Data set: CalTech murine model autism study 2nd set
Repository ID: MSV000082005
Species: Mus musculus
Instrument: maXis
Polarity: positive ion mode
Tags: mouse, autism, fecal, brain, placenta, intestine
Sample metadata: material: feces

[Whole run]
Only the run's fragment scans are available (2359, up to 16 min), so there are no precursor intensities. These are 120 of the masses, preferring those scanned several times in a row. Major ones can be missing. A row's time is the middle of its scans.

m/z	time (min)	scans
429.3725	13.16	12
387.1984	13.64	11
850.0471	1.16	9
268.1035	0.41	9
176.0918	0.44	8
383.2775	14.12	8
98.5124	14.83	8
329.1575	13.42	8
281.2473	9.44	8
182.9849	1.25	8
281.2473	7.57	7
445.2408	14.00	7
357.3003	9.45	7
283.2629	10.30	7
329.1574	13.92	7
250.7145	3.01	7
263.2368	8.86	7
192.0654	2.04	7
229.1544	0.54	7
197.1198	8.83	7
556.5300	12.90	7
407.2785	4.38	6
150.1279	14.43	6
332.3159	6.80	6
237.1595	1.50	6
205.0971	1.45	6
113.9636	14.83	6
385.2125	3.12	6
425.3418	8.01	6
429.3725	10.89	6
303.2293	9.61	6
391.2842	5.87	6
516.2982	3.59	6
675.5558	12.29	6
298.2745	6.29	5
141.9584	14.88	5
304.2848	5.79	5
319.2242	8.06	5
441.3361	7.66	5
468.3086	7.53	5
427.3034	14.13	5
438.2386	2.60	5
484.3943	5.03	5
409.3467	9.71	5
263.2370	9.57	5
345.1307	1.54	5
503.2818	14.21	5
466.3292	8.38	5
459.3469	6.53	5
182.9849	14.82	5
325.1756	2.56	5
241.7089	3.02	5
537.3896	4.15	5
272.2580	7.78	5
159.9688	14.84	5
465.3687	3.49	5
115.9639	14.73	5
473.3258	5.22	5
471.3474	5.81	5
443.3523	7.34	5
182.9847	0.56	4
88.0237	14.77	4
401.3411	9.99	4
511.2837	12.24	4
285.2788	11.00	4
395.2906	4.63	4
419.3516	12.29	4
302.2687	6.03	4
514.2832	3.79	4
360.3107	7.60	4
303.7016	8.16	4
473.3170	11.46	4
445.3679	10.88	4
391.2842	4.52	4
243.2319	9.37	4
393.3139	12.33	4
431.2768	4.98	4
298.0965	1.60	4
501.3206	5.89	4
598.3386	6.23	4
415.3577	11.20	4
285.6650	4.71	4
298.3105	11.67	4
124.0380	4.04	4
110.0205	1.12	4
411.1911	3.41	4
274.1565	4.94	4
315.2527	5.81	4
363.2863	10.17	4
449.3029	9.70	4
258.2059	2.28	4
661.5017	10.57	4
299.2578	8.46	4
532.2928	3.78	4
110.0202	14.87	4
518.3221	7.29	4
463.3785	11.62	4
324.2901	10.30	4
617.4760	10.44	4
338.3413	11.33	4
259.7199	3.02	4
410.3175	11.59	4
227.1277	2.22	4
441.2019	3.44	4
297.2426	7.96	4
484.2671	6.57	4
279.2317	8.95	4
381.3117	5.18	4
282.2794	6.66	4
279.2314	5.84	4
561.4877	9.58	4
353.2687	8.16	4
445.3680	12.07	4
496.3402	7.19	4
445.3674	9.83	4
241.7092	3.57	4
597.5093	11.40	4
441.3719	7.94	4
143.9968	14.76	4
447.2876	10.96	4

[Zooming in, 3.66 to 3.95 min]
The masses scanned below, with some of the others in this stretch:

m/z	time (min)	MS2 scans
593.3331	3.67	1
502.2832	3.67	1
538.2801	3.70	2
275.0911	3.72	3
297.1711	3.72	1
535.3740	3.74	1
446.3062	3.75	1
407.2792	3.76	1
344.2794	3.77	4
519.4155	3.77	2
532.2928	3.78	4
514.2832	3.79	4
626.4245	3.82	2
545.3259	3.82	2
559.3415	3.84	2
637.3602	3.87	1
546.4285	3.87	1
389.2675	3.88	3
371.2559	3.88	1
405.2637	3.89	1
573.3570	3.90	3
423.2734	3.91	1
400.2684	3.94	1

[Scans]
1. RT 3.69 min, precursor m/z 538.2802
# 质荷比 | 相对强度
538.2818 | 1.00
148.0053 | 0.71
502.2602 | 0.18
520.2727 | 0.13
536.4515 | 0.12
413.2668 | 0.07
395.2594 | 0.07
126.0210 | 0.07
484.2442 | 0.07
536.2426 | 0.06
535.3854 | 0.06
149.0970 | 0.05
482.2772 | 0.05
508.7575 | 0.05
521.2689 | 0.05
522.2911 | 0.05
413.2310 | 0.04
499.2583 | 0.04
Mass differences fit 2 H2O to 502.2602. Likely formula C26H45NO7S ([M+Na]+, ion C26H45NNaO7S+).

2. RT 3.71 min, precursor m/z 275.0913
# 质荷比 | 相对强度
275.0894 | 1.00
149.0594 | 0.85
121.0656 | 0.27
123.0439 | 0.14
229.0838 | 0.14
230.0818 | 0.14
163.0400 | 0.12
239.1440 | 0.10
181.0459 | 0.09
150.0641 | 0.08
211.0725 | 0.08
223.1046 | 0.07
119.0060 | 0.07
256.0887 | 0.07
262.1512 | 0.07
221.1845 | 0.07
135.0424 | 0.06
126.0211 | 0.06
Small ions: 123.0439 C7H7O2+. No confident formula. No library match.

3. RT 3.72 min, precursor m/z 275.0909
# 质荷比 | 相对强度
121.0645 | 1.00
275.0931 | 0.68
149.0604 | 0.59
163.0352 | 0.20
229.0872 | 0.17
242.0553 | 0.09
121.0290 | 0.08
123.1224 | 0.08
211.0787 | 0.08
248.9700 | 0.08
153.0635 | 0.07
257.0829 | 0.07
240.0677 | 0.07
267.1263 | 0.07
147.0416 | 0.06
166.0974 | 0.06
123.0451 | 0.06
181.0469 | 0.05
Likely formula C15H14O5 ([M+H]+, ion C15H15O5+).

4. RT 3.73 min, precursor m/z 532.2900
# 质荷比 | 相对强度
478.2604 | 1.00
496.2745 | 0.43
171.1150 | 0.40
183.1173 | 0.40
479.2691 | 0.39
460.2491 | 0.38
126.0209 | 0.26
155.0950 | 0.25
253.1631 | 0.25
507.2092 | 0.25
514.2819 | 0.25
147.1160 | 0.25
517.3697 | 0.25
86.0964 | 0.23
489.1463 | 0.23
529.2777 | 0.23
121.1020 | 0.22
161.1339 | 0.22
Tentative composition C29H42NO8+.

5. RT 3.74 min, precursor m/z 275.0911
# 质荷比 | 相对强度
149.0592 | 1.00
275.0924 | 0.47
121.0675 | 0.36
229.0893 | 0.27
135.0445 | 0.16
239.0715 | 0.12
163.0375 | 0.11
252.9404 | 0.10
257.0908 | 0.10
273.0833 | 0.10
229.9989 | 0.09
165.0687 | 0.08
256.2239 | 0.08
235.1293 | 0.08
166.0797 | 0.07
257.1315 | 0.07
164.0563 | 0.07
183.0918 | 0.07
Ion formula C15H15O5+; adduct and structure open.

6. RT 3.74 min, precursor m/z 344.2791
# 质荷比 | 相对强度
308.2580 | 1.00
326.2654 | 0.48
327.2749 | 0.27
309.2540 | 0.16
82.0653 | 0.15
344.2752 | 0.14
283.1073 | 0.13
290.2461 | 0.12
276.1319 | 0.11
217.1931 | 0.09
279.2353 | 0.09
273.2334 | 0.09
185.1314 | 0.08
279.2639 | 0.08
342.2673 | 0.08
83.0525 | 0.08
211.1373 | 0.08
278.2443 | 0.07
Fragments: 308.2580 C19H34NO2+, 82.0653 C5H8N+. Ion formula C19H38NO4+; adduct and structure open.

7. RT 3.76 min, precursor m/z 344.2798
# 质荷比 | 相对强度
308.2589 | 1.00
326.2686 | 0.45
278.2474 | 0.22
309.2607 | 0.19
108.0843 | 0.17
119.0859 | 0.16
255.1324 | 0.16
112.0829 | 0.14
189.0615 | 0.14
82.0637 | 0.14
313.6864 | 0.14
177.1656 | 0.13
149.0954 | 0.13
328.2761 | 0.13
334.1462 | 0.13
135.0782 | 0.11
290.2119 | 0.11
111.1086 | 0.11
Mass differences fit H2O to 326.2686, 2 H2O to 308.2589. Peaks explained: 326.2686 C19H36NO3+, 308.2589 C19H34NO2+. Ion formula C19H38NO4+; adduct and structure open.

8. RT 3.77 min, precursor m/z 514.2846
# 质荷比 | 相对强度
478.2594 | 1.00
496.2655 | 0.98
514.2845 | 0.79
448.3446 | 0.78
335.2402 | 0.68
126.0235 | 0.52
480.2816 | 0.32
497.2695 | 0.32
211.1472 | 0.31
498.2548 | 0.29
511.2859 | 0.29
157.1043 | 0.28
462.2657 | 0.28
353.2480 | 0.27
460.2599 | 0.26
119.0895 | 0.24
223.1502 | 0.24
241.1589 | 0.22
Ion formula C26H44NO7S+; adduct and structure open. This scan alone may not settle the call.

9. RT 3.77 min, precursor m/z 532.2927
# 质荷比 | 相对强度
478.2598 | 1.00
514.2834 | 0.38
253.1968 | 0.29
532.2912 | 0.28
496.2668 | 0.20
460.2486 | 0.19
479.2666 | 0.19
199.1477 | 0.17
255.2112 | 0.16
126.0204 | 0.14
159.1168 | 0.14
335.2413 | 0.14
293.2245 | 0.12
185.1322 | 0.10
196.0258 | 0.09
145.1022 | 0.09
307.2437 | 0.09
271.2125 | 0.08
Likely formula C26H45NO8S ([M+H]+, ion C26H46NO8S+).

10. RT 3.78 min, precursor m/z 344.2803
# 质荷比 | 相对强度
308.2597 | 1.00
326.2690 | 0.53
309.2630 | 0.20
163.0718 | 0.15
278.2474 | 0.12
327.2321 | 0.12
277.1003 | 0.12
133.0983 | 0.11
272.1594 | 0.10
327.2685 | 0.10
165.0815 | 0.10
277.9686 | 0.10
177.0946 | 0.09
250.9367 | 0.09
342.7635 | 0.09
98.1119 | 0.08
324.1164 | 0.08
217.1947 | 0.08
Mass differences fit H2O to 326.2690, 2 H2O to 308.2597. Peaks explained: 326.2690 C19H36NO3+, 308.2597 C19H34NO2+, 278.2474 C18H32NO+. Tentative composition C19H38NO4+.

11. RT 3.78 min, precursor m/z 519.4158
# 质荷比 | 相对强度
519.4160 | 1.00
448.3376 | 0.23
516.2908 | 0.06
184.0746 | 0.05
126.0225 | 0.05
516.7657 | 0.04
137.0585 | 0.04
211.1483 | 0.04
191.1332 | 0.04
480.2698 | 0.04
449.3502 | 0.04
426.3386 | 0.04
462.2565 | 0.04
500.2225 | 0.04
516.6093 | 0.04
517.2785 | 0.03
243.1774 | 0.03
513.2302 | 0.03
No confident formula. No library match.

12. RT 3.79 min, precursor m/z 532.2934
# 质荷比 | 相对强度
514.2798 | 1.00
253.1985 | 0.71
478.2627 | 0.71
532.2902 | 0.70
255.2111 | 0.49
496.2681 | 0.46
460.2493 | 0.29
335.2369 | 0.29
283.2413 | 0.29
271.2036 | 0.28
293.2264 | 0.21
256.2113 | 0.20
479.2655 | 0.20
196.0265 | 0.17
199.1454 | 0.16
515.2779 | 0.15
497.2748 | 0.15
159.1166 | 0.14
Mass differences fit 3 H2O to 478.2627. Small ions: 159.1166 C12H15+. No confident formula. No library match.

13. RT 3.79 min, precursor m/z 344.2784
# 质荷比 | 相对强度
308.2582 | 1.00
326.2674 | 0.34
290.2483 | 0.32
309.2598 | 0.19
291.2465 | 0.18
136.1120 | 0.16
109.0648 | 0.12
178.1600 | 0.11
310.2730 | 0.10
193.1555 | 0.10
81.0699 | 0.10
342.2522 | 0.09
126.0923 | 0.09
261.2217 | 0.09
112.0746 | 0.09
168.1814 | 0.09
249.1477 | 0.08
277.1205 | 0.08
Mass differences fit H2O to 326.2674, 2 H2O to 308.2582. Tentative composition C19H38NO4+.

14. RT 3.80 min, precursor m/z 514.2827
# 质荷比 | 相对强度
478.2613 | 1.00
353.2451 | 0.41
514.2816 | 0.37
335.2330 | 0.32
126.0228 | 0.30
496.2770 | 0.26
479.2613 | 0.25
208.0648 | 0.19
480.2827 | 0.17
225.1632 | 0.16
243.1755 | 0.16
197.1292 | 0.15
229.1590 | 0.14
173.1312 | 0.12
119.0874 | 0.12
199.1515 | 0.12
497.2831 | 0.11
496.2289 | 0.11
Mass differences fit 2 H2O to 478.2613. Peaks explained: 478.2613 C26H40NO5S+, 225.1632 C17H21+, 208.0648 C7H14NO4S+, 126.0228 C2H8NO3S+. Likely formula C26H43NO7S ([M+H]+, ion C26H44NO7S+).

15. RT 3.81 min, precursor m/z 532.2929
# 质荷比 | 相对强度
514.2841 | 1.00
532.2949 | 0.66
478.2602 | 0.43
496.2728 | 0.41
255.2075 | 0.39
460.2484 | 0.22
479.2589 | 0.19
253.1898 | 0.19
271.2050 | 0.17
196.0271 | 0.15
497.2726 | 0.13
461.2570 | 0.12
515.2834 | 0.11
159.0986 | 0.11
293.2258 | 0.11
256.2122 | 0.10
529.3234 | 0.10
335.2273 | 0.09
Mass differences fit H2O to 514.2841, 2 H2O to 496.2728, 3 H2O to 478.2602. Tentative composition C26H46NO8S+. This scan alone may not settle the call.
Candidates for C26H45NO8S [M+H]+, with the chance of each: CCC12CCC(O)CC1C(O)C(O)C1C3CCC(C(C)CCC(=O)NCCS(=O)(=O)O)C3C(O)CC12, p=13% | CC(CCC(=O)NCCS(=O)(=O)O)C1CCC2C3C(O)CC4C(O)C(O)CCC4(C)C3CC(O)C12C, p=6% | CC(CC(O)C(=O)NCCS(=O)(=O)O)C1CC(O)C2C3C(O)CC4CC(O)CCC4(C)C3CCC12C, p=5% | CC(CCC(=O)NCCS(=O)(=O)O)C1CCC2(O)C3C(O)CC4CC(O)CC(O)C4(C)C3CCC12C, p=3% | CC(CCC(=O)NCCS(=O)(=O)O)C1CCC2C3C(O)C(O)C4CC(O)CCC4(C)C3CC(O)C12C (in silico), p=3% | none of these, p=70%

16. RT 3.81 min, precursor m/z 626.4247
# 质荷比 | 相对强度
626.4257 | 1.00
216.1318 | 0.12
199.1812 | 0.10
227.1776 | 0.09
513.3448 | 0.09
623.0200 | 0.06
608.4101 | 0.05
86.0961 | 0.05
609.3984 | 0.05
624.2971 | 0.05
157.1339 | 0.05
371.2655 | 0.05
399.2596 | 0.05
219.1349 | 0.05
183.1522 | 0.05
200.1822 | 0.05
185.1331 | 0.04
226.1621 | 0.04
Mass differences fit NH3 to 609.3984. Small ions: 157.1339 C8H17N2O+, 86.0961 C5H12N+. Possible markers: 86.0961 (leucine or isoleucine immonium). No confident formula. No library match.

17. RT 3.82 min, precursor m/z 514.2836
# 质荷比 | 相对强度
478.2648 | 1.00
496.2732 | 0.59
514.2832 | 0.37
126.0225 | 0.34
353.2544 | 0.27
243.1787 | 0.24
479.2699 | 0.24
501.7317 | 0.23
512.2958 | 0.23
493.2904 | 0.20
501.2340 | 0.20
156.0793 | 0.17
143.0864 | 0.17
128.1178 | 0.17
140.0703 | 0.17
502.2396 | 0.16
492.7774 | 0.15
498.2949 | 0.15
Mass differences fit H2O to 496.2732. Tentative composition C26H44NO7S+.

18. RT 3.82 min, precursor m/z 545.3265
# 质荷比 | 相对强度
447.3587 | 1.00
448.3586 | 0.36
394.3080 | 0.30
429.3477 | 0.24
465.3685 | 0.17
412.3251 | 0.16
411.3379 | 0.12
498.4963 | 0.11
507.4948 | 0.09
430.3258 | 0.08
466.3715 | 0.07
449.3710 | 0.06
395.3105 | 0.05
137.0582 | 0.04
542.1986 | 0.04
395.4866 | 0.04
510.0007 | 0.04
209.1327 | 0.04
Mass differences fit SO3 to 465.3685. Likely formula C27H48N2O7S ([M+H]+, ion C27H49N2O7S+). Likely class: Steroids and steroid derivatives.
Candidates for C27H48N2O7S [M+H]+, with the chance of each: CC(CCC(=O)NCCCN)C1CCC2C3C(O)CC4CC(OS(=O)(=O)O)CCC4(C)C3CC(O)C12C (in silico), p=17% | CC(CCC(=O)NCCCN)C1CCC2C3C(OS(=O)(=O)O)CC4CC(O)CCC4(C)C3CC(O)C12C (in silico), p=4% | none of these, p=79%

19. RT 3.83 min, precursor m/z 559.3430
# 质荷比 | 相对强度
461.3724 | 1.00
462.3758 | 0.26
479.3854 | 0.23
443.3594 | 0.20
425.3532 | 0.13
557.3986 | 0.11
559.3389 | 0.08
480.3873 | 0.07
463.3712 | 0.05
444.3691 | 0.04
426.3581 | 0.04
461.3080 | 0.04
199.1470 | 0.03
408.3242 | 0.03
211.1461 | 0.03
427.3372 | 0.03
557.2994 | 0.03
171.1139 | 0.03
Mass differences fit SO3 to 479.3854. Tentative composition C28H51N2O7S+. This ion alone may not settle the call.

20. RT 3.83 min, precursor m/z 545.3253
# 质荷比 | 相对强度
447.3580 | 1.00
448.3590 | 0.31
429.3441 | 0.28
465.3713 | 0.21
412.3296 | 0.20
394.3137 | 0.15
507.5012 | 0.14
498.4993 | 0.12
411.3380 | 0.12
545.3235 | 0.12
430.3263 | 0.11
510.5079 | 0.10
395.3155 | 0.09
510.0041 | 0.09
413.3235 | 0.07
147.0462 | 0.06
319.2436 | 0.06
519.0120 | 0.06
Likely formula C27H48N2O7S ([M+H]+, ion C27H49N2O7S+). Likely class: Steroids and steroid derivatives. This scan alone may not settle the call.
Candidates for C27H48N2O7S [M+H]+, with the chance of each: CC(CCC(=O)NCCCN)C1CCC2C3C(O)CC4CC(OS(=O)(=O)O)CCC4(C)C3CC(O)C12C (in silico), p=13% | CC(CCC(=O)NCCCN)C1CCC2C3C(OS(=O)(=O)O)CC4CC(O)CCC4(C)C3CC(O)C12C (in silico), p=3% | none of these, p=84%

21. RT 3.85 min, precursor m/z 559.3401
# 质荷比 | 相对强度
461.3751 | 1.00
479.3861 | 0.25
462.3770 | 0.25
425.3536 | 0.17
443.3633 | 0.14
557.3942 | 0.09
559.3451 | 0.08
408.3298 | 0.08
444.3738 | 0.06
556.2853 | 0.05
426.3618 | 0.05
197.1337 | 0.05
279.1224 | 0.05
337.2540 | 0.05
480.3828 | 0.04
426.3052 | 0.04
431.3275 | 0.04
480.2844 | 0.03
Likely formula C28H50N2O7S ([M+H]+, ion C28H51N2O7S+). This ion alone may not settle the call.

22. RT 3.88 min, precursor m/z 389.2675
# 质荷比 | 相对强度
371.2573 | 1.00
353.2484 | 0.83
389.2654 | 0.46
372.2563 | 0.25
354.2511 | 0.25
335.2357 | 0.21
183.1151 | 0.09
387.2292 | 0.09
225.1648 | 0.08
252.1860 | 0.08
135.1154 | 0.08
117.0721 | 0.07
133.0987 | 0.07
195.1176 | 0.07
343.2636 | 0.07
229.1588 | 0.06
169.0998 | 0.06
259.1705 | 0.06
Ion formula C24H37O4+; adduct and structure open. Likely class: Steroids and steroid derivatives.
Candidates, with the chance of each: 3beta-Hydroxy-11-oxo-5beta-chol-8-en-24-oic Acid, CC(CCC(=O)O)C1CCC2C3=C(C(=O)CC21C)C1(C)CCC(O)CC1CC3 as [M+H]+, p=4% | 3,12-Diketocholanic acid, CC(CCC(=O)O)C1CCC2C3CCC4CC(=O)CCC4(C)C3CC(=O)C12C as [M+H]+, p=4% | 3beta,7alpha,12alpha-Trihydroxychol-5-en-24-oic Acid, CC(CCC(=O)O)C1CCC2C3C(O)C=C4CC(O)CCC4(C)C3CC(O)C12C as [M+H-H2O]+, p=3% | none of these, p=89%

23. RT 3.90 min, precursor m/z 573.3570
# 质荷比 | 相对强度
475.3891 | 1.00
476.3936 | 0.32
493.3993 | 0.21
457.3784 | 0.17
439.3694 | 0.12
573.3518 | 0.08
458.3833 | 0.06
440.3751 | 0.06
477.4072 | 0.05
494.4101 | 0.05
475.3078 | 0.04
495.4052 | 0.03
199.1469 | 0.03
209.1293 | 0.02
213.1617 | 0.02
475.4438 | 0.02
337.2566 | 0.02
Likely formula C29H52N2O7S ([M+H]+, ion C29H53N2O7S+). Likely class: Steroids and steroid derivatives.
Candidates for C29H52N2O7S [M+H]+, with the chance of each: CC(CCC(=O)NCCCCCN)C1CCC2C3C(O)CC4CC(OS(=O)(=O)O)CCC4(C)C3CC(O)C12C (in silico), p=17% | CC(CCC(=O)NCCCCCN)C1CCC2C3C(O)CC4CC(O)CCC4(C)C3CC(OS(=O)(=O)O)C12C (in silico), p=3% | none of these, p=80%

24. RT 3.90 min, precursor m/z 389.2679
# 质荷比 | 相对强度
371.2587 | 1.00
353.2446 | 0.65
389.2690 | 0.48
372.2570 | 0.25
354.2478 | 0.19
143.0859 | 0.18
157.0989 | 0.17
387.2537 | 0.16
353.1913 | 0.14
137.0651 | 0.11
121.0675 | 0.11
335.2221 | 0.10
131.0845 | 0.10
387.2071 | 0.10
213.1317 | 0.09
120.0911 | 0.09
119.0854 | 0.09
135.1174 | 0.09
Mass differences fit H2O to 371.2587. Peaks explained: 371.2587 C24H35O3+, 335.2221 C20H31O4+, 143.0859 C11H11+. Likely formula C24H36O4 ([M+H]+, ion C24H37O4+).

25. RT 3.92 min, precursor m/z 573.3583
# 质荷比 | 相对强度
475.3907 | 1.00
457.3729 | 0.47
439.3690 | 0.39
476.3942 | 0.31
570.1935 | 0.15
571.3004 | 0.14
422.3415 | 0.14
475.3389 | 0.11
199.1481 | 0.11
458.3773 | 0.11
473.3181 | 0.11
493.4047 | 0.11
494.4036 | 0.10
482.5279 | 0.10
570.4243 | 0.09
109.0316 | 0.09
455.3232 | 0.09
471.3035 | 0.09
Assigned product ions: 475.3907 C32H52NaO+, 199.1481 C15H19+, 109.0316 C3H9O2S+. Tentative composition C32H54NaO5S+.

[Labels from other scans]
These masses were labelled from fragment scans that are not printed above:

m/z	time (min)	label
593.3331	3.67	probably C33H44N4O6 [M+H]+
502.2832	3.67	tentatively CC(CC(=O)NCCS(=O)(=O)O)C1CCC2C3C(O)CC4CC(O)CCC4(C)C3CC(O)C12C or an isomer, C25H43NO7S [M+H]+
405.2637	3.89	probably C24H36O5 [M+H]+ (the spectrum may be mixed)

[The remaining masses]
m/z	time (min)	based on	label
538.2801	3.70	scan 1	probably C26H45NO7S [M+Na]+
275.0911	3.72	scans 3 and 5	probably C15H14O5 [M+H]+
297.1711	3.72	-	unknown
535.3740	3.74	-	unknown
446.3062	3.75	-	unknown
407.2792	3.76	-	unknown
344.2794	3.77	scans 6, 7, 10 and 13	C19H38NO4+
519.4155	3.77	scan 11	unknown
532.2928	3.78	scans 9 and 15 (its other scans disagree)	probably C26H45NO8S [M+H]+
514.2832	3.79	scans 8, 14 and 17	probably C26H43NO7S [M+H]+
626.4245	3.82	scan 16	unknown
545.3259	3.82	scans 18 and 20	probably C27H48N2O7S [M+H]+
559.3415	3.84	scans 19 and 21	probably C28H50N2O7S [M+H]+
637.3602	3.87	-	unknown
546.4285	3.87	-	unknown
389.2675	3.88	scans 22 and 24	probably C24H36O4 [M+H]+
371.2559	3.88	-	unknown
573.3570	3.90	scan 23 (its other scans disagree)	probably C29H52N2O7S [M+H]+
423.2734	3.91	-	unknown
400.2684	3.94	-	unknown